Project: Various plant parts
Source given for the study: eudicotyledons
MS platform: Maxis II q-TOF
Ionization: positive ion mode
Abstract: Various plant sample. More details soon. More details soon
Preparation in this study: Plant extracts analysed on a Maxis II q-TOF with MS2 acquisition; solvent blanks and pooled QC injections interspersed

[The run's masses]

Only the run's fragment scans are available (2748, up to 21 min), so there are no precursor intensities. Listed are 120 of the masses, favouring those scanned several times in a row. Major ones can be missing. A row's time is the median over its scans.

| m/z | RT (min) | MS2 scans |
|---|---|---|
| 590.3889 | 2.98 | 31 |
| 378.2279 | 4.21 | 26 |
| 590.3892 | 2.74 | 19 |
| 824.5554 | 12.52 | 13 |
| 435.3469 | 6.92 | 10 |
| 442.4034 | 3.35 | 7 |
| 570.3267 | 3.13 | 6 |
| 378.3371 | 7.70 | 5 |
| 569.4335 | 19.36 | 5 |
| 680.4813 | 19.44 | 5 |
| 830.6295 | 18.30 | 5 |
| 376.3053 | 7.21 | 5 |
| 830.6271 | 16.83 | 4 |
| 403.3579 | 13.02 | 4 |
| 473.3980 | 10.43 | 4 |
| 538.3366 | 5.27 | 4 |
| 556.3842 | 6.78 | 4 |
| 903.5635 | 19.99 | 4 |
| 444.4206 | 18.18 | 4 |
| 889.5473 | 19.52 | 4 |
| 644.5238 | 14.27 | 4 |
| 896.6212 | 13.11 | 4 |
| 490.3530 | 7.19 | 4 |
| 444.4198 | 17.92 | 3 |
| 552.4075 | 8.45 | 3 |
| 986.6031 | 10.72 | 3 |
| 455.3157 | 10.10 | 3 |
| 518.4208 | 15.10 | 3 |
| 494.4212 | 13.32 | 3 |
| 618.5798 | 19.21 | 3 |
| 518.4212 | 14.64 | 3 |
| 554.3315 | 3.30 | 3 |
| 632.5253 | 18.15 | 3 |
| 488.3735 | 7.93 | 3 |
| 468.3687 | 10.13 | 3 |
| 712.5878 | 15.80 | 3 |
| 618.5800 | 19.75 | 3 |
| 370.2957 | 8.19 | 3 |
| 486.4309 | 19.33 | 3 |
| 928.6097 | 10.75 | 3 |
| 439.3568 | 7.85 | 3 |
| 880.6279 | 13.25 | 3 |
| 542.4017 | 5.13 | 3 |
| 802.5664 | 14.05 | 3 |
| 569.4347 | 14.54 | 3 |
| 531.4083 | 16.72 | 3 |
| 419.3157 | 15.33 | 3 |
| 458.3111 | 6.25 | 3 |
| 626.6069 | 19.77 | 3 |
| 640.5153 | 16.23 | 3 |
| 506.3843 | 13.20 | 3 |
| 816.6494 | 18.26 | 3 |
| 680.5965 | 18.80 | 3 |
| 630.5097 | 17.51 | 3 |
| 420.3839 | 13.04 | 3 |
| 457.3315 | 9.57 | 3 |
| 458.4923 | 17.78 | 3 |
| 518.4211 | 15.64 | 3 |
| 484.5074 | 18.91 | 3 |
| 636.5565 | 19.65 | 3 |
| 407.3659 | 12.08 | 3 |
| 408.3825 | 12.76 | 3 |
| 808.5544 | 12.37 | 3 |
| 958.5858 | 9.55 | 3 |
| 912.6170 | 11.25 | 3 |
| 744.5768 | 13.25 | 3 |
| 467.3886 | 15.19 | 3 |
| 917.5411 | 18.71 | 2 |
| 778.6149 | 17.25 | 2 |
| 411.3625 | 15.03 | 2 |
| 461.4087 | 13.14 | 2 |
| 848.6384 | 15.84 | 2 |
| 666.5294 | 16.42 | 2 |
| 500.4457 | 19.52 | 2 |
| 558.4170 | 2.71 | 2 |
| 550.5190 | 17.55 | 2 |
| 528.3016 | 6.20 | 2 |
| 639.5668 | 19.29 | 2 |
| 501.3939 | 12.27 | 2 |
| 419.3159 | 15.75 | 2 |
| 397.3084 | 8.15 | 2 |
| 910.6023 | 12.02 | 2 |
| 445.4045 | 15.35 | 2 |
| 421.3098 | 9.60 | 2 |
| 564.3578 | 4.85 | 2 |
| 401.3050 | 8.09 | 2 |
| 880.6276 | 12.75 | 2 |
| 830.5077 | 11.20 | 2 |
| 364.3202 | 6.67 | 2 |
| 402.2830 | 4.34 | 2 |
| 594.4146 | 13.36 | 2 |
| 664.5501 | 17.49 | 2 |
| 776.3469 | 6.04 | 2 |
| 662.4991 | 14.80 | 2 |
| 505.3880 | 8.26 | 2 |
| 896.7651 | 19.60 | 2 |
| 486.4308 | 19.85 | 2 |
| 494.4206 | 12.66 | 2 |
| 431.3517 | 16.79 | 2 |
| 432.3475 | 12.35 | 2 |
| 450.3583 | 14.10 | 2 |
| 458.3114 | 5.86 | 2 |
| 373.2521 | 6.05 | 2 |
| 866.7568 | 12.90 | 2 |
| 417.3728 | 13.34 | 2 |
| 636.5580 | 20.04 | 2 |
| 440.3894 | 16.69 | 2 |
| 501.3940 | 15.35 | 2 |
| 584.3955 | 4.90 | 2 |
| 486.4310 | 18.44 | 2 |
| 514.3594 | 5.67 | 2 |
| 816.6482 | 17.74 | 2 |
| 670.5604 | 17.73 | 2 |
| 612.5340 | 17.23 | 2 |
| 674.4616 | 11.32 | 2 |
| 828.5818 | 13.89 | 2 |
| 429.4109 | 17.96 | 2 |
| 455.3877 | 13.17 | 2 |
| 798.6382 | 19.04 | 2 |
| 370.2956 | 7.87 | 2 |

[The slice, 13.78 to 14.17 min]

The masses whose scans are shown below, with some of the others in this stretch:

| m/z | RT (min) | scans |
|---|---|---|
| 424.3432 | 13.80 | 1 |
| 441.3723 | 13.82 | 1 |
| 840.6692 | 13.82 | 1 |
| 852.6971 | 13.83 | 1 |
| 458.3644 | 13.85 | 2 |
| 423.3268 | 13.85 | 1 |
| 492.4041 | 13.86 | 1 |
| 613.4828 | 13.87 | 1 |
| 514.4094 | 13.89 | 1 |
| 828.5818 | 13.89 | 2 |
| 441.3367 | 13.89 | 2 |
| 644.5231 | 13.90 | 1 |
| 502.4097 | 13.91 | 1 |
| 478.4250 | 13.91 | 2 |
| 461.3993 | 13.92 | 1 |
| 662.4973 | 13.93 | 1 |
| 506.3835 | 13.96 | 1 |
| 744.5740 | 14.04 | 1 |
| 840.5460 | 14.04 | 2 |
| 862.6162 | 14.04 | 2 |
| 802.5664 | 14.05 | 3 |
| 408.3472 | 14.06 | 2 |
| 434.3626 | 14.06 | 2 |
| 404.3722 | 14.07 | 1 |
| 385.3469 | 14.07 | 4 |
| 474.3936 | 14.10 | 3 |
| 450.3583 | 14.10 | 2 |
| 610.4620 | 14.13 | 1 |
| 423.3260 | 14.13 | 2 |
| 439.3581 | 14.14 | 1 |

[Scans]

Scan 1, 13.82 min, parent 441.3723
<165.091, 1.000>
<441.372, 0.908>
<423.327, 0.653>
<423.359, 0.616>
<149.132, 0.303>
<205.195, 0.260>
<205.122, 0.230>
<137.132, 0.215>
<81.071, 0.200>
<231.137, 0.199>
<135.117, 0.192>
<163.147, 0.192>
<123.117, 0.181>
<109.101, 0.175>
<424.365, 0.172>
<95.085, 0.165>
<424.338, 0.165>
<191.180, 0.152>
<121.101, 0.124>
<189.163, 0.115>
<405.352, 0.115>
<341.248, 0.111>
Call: The ion is C30H49O2+.
Peaks: 441.372: C30H49O2+ precursor; 405.352: C30H45+ (2 H2O lost); 341.248: C23H33O2+ (C7H16 lost); 205.195: C15H25+; 205.122: C13H17O2+; 191.180: C14H23+; 189.163: C14H21+; 165.091: C10H13O2+; 137.132: C10H17+; 109.101: C8H13+; 95.085: C7H11+

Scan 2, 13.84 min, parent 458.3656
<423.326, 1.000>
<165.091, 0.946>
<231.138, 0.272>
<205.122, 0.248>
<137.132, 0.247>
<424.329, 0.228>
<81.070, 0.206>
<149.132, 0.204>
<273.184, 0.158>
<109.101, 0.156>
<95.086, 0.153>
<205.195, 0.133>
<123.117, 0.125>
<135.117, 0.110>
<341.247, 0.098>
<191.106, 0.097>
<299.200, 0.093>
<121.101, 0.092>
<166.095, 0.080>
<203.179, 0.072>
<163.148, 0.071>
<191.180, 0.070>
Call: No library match. No confident formula. Low-mass fragments fit 137.132 C10H17+, 109.101 C8H13+, 95.086 C7H11+, 81.070 C6H9+.

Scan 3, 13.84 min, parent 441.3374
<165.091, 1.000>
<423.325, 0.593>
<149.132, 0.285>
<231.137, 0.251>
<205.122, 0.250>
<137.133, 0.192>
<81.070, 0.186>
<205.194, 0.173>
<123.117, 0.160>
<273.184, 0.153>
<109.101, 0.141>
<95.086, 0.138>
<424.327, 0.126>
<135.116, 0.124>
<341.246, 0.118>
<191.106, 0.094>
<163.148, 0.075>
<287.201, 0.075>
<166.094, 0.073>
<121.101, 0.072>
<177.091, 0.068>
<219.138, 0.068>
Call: The ion is C29H45O3+. Likely class: Prenol lipids.
Candidates for C29H44O3 [M+H]+, with the chance of each: 47% Vatiquinone, CC(C)=CCCC(C)=CCCC(C)=CCCC(C)(O)CCC1=C(C)C(=O)C(C)=C(C)C1=O; 8% 13'-hydroxy-alpha-tocotrienol, CC(=CCCC(C)=CCCC(C)=CCCC1(C)CCc2c(C)c(O)c(C)c(C)c2O1)CO; 5% CC(C)=CCCC(C)=CCCC(C)=CCCC1(C)CCc2c(CO)c(O)c(C)c(C)c2O1; 40% something else
Peaks: 423.325: C29H43O2+ (H2O lost); 341.246: C23H33O2+ (C6H12O lost); 287.201: C19H27O2+ (C10H18O lost); 273.184: C18H25O2+ (C11H20O lost); 231.137: C15H19O2+; 219.138: C14H19O2+; 205.194: C15H25+; 205.122: C13H17O2+; 191.106: C12H15O2+; 177.091: C11H13O2+; 165.091: C10H13O2+; 137.133: C10H17+; 109.101: C8H13+; 95.086: C7H11+; 81.070: C6H9+

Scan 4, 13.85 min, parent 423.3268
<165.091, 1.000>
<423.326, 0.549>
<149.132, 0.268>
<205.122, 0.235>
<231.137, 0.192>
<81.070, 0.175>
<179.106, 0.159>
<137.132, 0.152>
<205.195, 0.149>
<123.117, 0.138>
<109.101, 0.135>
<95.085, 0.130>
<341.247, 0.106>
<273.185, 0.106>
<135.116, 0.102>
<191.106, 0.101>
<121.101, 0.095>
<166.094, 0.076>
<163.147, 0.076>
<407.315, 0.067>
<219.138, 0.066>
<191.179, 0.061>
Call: The ion is C29H43O2+. Likely class: Prenol lipids.
Peaks: 423.326: C29H43O2+ precursor; 341.247: C23H33O2+ (C6H10 lost); 273.185: C18H25O2+ (C11H18 lost); 231.137: C15H19O2+ (C14H24 lost); 219.138: C14H19O2+; 205.195: C15H25+; 205.122: C13H17O2+; 191.179: C14H23+; 179.106: C11H15O2+; 165.091: C10H13O2+; 137.132: C10H17+; 109.101: C8H13+; 95.085: C7H11+; 81.070: C6H9+

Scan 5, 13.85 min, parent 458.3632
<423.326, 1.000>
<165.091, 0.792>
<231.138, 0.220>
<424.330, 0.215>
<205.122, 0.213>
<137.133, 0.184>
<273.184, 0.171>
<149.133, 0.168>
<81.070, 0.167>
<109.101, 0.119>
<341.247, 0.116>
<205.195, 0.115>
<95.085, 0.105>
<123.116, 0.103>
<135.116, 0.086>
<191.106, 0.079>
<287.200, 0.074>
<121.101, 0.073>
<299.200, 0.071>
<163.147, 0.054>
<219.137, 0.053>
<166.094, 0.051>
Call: The ion is C29H48NO3+.
Peaks: 423.326: C29H43O2+ (H2O + NH3 lost); 341.247: C23H33O2+ (C6H15NO lost); 299.200: C20H27O2+ (C9H21NO lost); 287.200: C19H27O2+ (C10H21NO lost); 273.184: C18H25O2+ (C11H23NO lost); 231.138: C15H19O2+; 219.137: C14H19O2+; 205.195: C15H25+; 205.122: C13H17O2+; 191.106: C12H15O2+; 165.091: C10H13O2+; 137.133: C10H17+; 109.101: C8H13+; 95.085: C7H11+; 81.070: C6H9+

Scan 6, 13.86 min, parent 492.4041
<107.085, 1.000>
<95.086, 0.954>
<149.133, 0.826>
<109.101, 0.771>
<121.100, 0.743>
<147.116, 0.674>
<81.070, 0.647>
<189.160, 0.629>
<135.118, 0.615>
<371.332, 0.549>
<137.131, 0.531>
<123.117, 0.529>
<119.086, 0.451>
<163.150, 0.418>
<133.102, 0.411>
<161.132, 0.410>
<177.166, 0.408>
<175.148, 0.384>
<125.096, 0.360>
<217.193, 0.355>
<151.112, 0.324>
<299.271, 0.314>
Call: Likely formula C30H50O4 ([M+NH4]+, ion C30H54NO4+).
Peaks: 371.332: C26H43O+ (C4H11NO3 lost); 151.112: C10H15O+; 125.096: C8H13O+; 119.086: C9H11+; 109.101: C8H13+; 107.085: C8H11+; 95.086: C7H11+; 81.070: C6H9+

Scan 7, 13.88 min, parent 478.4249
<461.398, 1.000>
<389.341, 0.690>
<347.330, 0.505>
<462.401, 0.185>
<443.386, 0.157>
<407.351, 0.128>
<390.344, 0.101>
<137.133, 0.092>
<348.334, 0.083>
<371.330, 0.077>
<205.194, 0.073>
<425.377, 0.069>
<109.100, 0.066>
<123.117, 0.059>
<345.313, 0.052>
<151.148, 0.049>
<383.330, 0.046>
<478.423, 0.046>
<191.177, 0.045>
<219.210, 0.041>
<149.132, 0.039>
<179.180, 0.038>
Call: The ion is C30H56NO3+.
Peaks: 478.423: C30H56NO3+ precursor; 461.398: C30H53O3+ (NH3 lost); 443.386: C30H51O2+ (H2O + NH3 lost); 425.377: C30H49O+ (2 H2O + NH3 lost); 407.351: C26H47O3+ (C4H9N lost); 389.341: C26H45O2+ (C4H11NO lost); 383.330: C27H43O+; 347.330: C24H43O+ (C6H13NO2 lost); 151.148: C11H19+; 137.133: C10H17+; 109.100: C8H13+

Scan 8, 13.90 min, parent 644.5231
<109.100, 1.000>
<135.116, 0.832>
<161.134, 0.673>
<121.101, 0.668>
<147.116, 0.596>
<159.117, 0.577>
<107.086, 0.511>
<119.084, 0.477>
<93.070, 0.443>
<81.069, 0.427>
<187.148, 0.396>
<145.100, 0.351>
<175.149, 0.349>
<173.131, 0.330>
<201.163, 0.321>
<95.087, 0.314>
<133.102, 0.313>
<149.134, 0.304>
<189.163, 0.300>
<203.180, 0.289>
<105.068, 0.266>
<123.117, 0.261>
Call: Likely formula C40H66O5 ([M+NH4]+, ion C40H70NO5+). Likely class: Prenol lipids.
Peaks: 201.163: C15H21+; 189.163: C14H21+; 187.148: C14H19+; 173.131: C13H17+; 109.100: C8H13+; 107.086: C8H11+; 93.070: C7H9+; 81.069: C6H9+

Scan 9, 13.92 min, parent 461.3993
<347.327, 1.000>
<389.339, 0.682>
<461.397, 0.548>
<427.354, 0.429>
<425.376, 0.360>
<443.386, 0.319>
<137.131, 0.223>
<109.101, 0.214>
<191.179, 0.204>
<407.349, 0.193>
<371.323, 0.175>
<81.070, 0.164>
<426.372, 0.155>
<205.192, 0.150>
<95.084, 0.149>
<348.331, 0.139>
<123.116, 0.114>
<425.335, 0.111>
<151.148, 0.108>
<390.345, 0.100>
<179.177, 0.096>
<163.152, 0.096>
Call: Best ion formula, uncertain: C30H53O3+.

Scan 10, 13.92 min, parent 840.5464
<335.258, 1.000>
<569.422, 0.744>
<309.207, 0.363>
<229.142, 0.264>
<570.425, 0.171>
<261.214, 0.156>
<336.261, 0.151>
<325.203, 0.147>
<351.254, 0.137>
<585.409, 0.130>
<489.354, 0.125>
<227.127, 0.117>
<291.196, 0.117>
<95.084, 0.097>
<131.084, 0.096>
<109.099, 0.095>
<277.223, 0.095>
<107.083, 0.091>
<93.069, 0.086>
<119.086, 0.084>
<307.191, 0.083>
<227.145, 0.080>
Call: Best ion formula, uncertain: C45H78NO13+.
Peaks: 569.422: C36H57O5+; 351.254: C21H35O4+; 335.258: C21H35O3+; 325.203: C21H27NO2+•; 309.207: C18H29O4+; 307.191: C18H27O4+; 291.196: C18H27O3+; 229.142: C12H21O4+; 227.127: C12H19O4+; 119.086: C9H11+; 93.069: C7H9+

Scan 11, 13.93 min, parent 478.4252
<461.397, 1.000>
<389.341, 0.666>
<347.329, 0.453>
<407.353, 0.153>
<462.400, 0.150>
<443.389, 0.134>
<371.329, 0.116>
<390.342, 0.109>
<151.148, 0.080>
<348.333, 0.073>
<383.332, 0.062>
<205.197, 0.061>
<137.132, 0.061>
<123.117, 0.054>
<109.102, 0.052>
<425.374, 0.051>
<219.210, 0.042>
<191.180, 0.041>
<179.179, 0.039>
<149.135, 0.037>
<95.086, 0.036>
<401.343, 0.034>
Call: Likely formula C30H52O3 ([M+NH4]+, ion C30H56NO3+).
Peaks: 461.397: C30H53O3+ (NH3 lost); 443.389: C30H51O2+ (H2O + NH3 lost); 407.353: C26H47O3+ (C4H9N lost); 389.341: C26H45O2+ (C4H11NO lost); 383.332: C27H43O+; 219.210: C16H27+; 191.180: C14H23+; 151.148: C11H19+; 137.132: C10H17+; 109.102: C8H13+

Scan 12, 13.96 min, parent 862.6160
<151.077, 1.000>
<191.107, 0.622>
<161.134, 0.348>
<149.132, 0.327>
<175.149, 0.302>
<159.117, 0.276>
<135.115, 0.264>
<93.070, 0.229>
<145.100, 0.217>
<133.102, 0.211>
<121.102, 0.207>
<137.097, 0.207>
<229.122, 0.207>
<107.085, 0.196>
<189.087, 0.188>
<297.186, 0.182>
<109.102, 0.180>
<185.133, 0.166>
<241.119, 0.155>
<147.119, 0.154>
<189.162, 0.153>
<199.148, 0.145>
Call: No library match. No confident formula. Low-mass fragments fit 107.085 C8H11+, 93.070 C7H9+.

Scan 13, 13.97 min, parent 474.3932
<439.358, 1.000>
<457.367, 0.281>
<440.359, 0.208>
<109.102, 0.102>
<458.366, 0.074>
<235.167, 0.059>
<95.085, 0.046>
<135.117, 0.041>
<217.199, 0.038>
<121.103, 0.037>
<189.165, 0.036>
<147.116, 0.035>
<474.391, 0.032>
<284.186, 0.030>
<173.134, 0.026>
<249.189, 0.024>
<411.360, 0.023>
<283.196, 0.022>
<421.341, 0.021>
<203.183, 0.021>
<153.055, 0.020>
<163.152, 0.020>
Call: Likely formula C30H48O3 ([M+NH4]+, ion C30H52NO3+).
Peaks: 474.391: C30H52NO3+ precursor; 457.367: C30H49O3+ (NH3 lost); 439.358: C30H47O2+ (H2O + NH3 lost); 109.102: C8H13+; 95.085: C7H11+

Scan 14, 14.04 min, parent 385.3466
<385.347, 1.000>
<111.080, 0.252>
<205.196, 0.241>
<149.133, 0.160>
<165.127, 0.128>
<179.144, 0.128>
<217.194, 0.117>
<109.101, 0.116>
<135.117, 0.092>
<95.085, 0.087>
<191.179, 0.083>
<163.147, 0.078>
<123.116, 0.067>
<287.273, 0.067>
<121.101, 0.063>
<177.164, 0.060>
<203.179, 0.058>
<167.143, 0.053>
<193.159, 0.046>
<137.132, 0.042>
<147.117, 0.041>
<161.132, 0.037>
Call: Best ion formula, uncertain: C27H45O+.
Peaks: 385.347: C27H45O+ precursor; 287.273: C21H35+ (C6H10O lost); 205.196: C15H25+ (C12H20O lost); 193.159: C13H21O+ (C14H24 lost); 191.179: C14H23+ (C13H22O lost); 179.144: C12H19O+; 177.164: C13H21+; 167.143: C11H19O+; 165.127: C11H17O+; 137.132: C10H17+; 111.080: C7H11O+; 109.101: C8H13+; 95.085: C7H11+

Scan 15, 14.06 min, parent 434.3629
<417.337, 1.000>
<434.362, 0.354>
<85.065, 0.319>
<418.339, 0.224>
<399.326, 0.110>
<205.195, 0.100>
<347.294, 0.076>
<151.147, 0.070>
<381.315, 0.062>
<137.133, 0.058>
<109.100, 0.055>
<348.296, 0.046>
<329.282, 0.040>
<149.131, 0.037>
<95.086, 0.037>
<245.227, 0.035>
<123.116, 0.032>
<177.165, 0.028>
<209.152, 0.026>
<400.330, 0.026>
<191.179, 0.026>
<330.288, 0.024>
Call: Best ion formula, uncertain: C27H48NO3+.
Peaks: 434.362: C27H48NO3+ precursor; 417.337: C27H45O3+ (NH3 lost); 399.326: C27H43O2+ (H2O + NH3 lost); 381.315: C27H41O+ (2 H2O + NH3 lost); 347.294: C23H39O2+ (C4H9NO lost); 205.195: C15H25+; 137.133: C10H17+; 109.100: C8H13+; 85.065: C5H9O+

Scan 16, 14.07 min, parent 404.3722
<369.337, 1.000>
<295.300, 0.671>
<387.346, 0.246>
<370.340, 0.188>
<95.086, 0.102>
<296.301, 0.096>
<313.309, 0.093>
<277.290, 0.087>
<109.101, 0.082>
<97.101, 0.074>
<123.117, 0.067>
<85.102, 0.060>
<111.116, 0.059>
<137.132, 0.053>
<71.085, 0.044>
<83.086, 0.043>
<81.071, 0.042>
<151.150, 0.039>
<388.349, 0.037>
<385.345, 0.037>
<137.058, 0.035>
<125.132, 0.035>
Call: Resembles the [M+NH4]+ spectrum of MG 16:0 (m/z 348.3108); the precursor differs by +C4H8. So [M+NH4]+ of C23H46O4. Probably C4H8 more (longer chain); the site is not known. Treat the relationship as a lead only.
Peaks: 387.346: C23H47O4+ (NH3 lost); 369.337: C23H45O3+ (H2O + NH3 lost); 313.309: C20H41O2+ (C3H9NO2 lost); 295.300: C20H39O+; 277.290: C20H37+; 137.132: C10H17+; 109.101: C8H13+; 97.101: C7H13+; 95.086: C7H11+; 85.102: C6H13+; 83.086: C6H11+; 71.085: C5H11+

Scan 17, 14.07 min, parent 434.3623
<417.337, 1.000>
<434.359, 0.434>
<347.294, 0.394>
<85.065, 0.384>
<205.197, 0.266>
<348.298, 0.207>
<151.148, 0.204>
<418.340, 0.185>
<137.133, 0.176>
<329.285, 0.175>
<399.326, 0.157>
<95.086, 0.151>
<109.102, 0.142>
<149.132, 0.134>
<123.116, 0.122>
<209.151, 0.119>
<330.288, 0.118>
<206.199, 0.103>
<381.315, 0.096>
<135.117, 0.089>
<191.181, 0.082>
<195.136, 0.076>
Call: The ion is C27H48NO3+.
Candidates for C27H44O3 [M+NH4]+, with the chance of each: 15% 3beta,26-dihydroxycholest-5-en-7-one, CC(CO)CCCC(C)C1CCC2C3C(=O)C=C4CC(O)CCC4(C)C3CCC12C; 3% 2,22,25-trideoxyecdysone, CC(C)CCCC(C)C1CCC2(O)C3=CC(=O)C4CC(O)CCC4(C)C3CCC12C; 82% something else
Peaks: 434.359: C27H48NO3+ precursor; 417.337: C27H45O3+ (NH3 lost); 399.326: C27H43O2+ (H2O + NH3 lost); 381.315: C27H41O+ (2 H2O + NH3 lost); 347.294: C23H39O2+ (C4H9NO lost); 151.148: C11H19+; 137.133: C10H17+; 95.086: C7H11+; 85.065: C5H9O+

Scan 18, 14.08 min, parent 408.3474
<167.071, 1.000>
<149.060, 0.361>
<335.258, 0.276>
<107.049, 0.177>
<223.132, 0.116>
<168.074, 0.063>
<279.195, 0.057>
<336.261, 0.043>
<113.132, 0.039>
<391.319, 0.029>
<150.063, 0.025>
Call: The ion is C25H46NO3+.
Peaks: 335.258: C21H35O3+ (C4H11N lost); 279.195: C17H27O3+ (C8H19N lost); 223.132: C13H19O3+ (C12H27N lost); 167.071: C9H11O3+; 149.060: C9H9O2+; 107.049: C7H7O+

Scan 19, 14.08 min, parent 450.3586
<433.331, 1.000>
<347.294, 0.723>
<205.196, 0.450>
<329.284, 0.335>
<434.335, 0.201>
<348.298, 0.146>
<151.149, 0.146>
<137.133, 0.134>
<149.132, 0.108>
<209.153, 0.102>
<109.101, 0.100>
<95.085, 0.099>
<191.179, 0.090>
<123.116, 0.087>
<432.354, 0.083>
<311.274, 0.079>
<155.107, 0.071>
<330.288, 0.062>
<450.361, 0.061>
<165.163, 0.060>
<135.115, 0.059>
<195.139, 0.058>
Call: Likely formula C27H44O4 ([M+NH4]+, ion C27H48NO4+).
Peaks: 450.361: C27H48NO4+ precursor; 433.331: C27H45O4+ (NH3 lost); 347.294: C23H39O2+ (C4H9NO2 lost); 329.284: C23H37O+ (C4H11NO3 lost); 209.153: C13H21O2+; 205.196: C15H25+; 191.179: C14H23+; 165.163: C12H21+; 155.107: C9H15O2+; 151.149: C11H19+; 137.133: C10H17+; 109.101: C8H13+; 95.085: C7H11+

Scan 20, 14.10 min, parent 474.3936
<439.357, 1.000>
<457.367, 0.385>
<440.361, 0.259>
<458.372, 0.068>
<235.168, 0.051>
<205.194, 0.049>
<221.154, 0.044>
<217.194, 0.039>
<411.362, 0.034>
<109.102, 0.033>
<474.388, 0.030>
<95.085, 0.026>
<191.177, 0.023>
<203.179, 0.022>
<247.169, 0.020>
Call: The ion is C30H52NO3+.
Peaks: 457.367: C30H49O3+ (NH3 lost); 439.357: C30H47O2+ (H2O + NH3 lost); 235.168: C15H23O2+; 221.154: C14H21O2+; 205.194: C15H25+

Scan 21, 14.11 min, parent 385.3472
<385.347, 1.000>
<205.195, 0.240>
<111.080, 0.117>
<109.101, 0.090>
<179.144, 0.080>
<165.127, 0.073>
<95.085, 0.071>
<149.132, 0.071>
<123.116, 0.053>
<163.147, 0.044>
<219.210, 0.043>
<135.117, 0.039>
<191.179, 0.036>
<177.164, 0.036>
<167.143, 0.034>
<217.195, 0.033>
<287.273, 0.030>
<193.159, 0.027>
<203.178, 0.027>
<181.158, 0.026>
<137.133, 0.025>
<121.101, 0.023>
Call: Likely formula C27H44O ([M+H]+, ion C27H45O+).
Peaks: 385.347: C27H45O+ precursor; 287.273: C21H35+ (C6H10O lost); 219.210: C16H27+ (C11H18O lost); 217.195: C16H25+ (C11H20O lost); 205.195: C15H25+ (C12H20O lost); 193.159: C13H21O+ (C14H24 lost); 191.179: C14H23+ (C13H22O lost); 181.158: C12H21O+; 179.144: C12H19O+; 177.164: C13H21+; 167.143: C11H19O+; 165.127: C11H17O+; 137.133: C10H17+; 111.080: C7H11O+; 109.101: C8H13+; 95.085: C7H11+

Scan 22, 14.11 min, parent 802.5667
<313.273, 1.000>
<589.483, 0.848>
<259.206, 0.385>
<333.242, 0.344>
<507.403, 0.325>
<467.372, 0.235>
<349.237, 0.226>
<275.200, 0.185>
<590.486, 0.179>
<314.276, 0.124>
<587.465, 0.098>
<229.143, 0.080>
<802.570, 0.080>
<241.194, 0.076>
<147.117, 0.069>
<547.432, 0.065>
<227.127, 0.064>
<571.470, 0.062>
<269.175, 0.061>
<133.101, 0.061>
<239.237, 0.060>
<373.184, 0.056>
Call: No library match. No confident formula.

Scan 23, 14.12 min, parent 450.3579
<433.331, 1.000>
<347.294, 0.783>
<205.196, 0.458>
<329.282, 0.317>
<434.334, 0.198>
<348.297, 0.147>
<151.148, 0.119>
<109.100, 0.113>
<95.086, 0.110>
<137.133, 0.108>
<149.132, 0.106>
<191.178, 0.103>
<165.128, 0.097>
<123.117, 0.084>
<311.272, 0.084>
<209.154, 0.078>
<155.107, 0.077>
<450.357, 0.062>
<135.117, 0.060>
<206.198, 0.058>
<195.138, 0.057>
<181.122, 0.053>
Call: The ion is C27H48NO4+.
Peaks: 450.357: C27H48NO4+ precursor; 433.331: C27H45O4+ (NH3 lost); 347.294: C23H39O2+ (C4H9NO2 lost); 209.154: C13H21O2+; 205.196: C15H25+; 195.138: C12H19O2+; 181.122: C11H17O2+; 165.128: C11H17O+; 155.107: C9H15O2+; 151.148: C11H19+; 137.133: C10H17+; 109.100: C8H13+; 95.086: C7H11+

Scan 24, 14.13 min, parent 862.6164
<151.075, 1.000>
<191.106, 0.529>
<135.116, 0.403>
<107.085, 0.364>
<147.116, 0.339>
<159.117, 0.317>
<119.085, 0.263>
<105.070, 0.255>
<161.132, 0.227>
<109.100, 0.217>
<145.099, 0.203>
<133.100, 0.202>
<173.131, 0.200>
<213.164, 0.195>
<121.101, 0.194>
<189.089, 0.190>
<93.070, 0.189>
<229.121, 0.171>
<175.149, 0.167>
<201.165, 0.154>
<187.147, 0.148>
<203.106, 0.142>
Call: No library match. No confident formula. Low-mass fragments fit 119.085 C9H11+, 105.070 C8H9+, 93.070 C7H9+.

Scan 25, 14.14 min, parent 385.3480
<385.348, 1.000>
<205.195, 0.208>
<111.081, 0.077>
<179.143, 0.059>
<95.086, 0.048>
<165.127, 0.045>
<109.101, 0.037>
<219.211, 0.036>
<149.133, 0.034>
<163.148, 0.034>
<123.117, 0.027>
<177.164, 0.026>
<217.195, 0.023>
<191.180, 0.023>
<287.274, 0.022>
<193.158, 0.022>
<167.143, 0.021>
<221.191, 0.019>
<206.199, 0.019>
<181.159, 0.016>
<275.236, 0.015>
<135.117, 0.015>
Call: Likely formula C27H44O ([M+H]+, ion C27H45O+).
Peaks: 385.348: C27H45O+ precursor; 287.274: C21H35+ (C6H10O lost); 275.236: C19H31O+ (C8H14 lost); 219.211: C16H27+ (C11H18O lost); 217.195: C16H25+ (C11H20O lost); 205.195: C15H25+ (C12H20O lost); 193.158: C13H21O+ (C14H24 lost); 191.180: C14H23+ (C13H22O lost); 181.159: C12H21O+; 179.143: C12H19O+; 177.164: C13H21+; 167.143: C11H19O+; 165.127: C11H17O+; 111.081: C7H11O+; 109.101: C8H13+; 95.086: C7H11+

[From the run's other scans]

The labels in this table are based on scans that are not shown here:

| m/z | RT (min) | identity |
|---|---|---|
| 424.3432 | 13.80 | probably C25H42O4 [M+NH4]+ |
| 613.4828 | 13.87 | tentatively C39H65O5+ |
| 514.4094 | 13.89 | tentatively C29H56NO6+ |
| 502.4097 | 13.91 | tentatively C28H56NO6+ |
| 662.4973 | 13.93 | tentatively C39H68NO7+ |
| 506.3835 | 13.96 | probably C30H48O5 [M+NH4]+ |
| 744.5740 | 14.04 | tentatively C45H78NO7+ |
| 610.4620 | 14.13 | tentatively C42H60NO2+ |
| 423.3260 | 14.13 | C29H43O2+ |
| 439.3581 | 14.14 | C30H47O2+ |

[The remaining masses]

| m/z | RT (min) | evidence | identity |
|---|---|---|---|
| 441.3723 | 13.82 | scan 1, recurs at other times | C30H49O2+ (perhaps background, or a peak's tail) |
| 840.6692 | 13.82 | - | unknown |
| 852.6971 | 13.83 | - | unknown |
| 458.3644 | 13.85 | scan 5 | C29H48NO3+ |
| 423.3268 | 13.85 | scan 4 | C29H43O2+ |
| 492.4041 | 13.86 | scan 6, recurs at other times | probably C30H50O4 [M+NH4]+ (perhaps background, or a peak's tail) |
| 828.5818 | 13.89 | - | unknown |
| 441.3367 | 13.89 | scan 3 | C29H45O3+ |
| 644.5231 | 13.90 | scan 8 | probably C40H66O5 [M+NH4]+ |
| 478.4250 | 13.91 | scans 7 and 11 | probably C30H52O3 [M+NH4]+ |
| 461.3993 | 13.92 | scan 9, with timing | probably [M+H]+ of the molecule that gives 478.4250 (C30H52O3) |
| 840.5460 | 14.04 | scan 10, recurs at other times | tentatively C45H78NO13+ (perhaps background, or a peak's tail) |
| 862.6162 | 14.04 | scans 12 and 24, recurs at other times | unknown (perhaps background, or a peak's tail) |
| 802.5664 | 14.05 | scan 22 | unknown |
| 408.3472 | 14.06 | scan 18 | C25H46NO3+ |
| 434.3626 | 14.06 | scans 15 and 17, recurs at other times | tentatively C27H48NO3+ (perhaps background, or a peak's tail) |
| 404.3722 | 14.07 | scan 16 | probably C23H46O4 [M+NH4]+ |
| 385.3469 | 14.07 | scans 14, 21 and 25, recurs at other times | probably C27H44O [M+H]+ (perhaps background, or a peak's tail) |
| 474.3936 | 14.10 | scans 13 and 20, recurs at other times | probably C30H48O3 [M+NH4]+ (perhaps background, or a peak's tail) |
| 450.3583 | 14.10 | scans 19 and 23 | probably C27H44O4 [M+NH4]+ |

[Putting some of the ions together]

- At 13.91 min, 2 masses probably come from one molecule, C30H52O3: 478.4250 [M+NH4]+ and 461.3993 [M+H]+.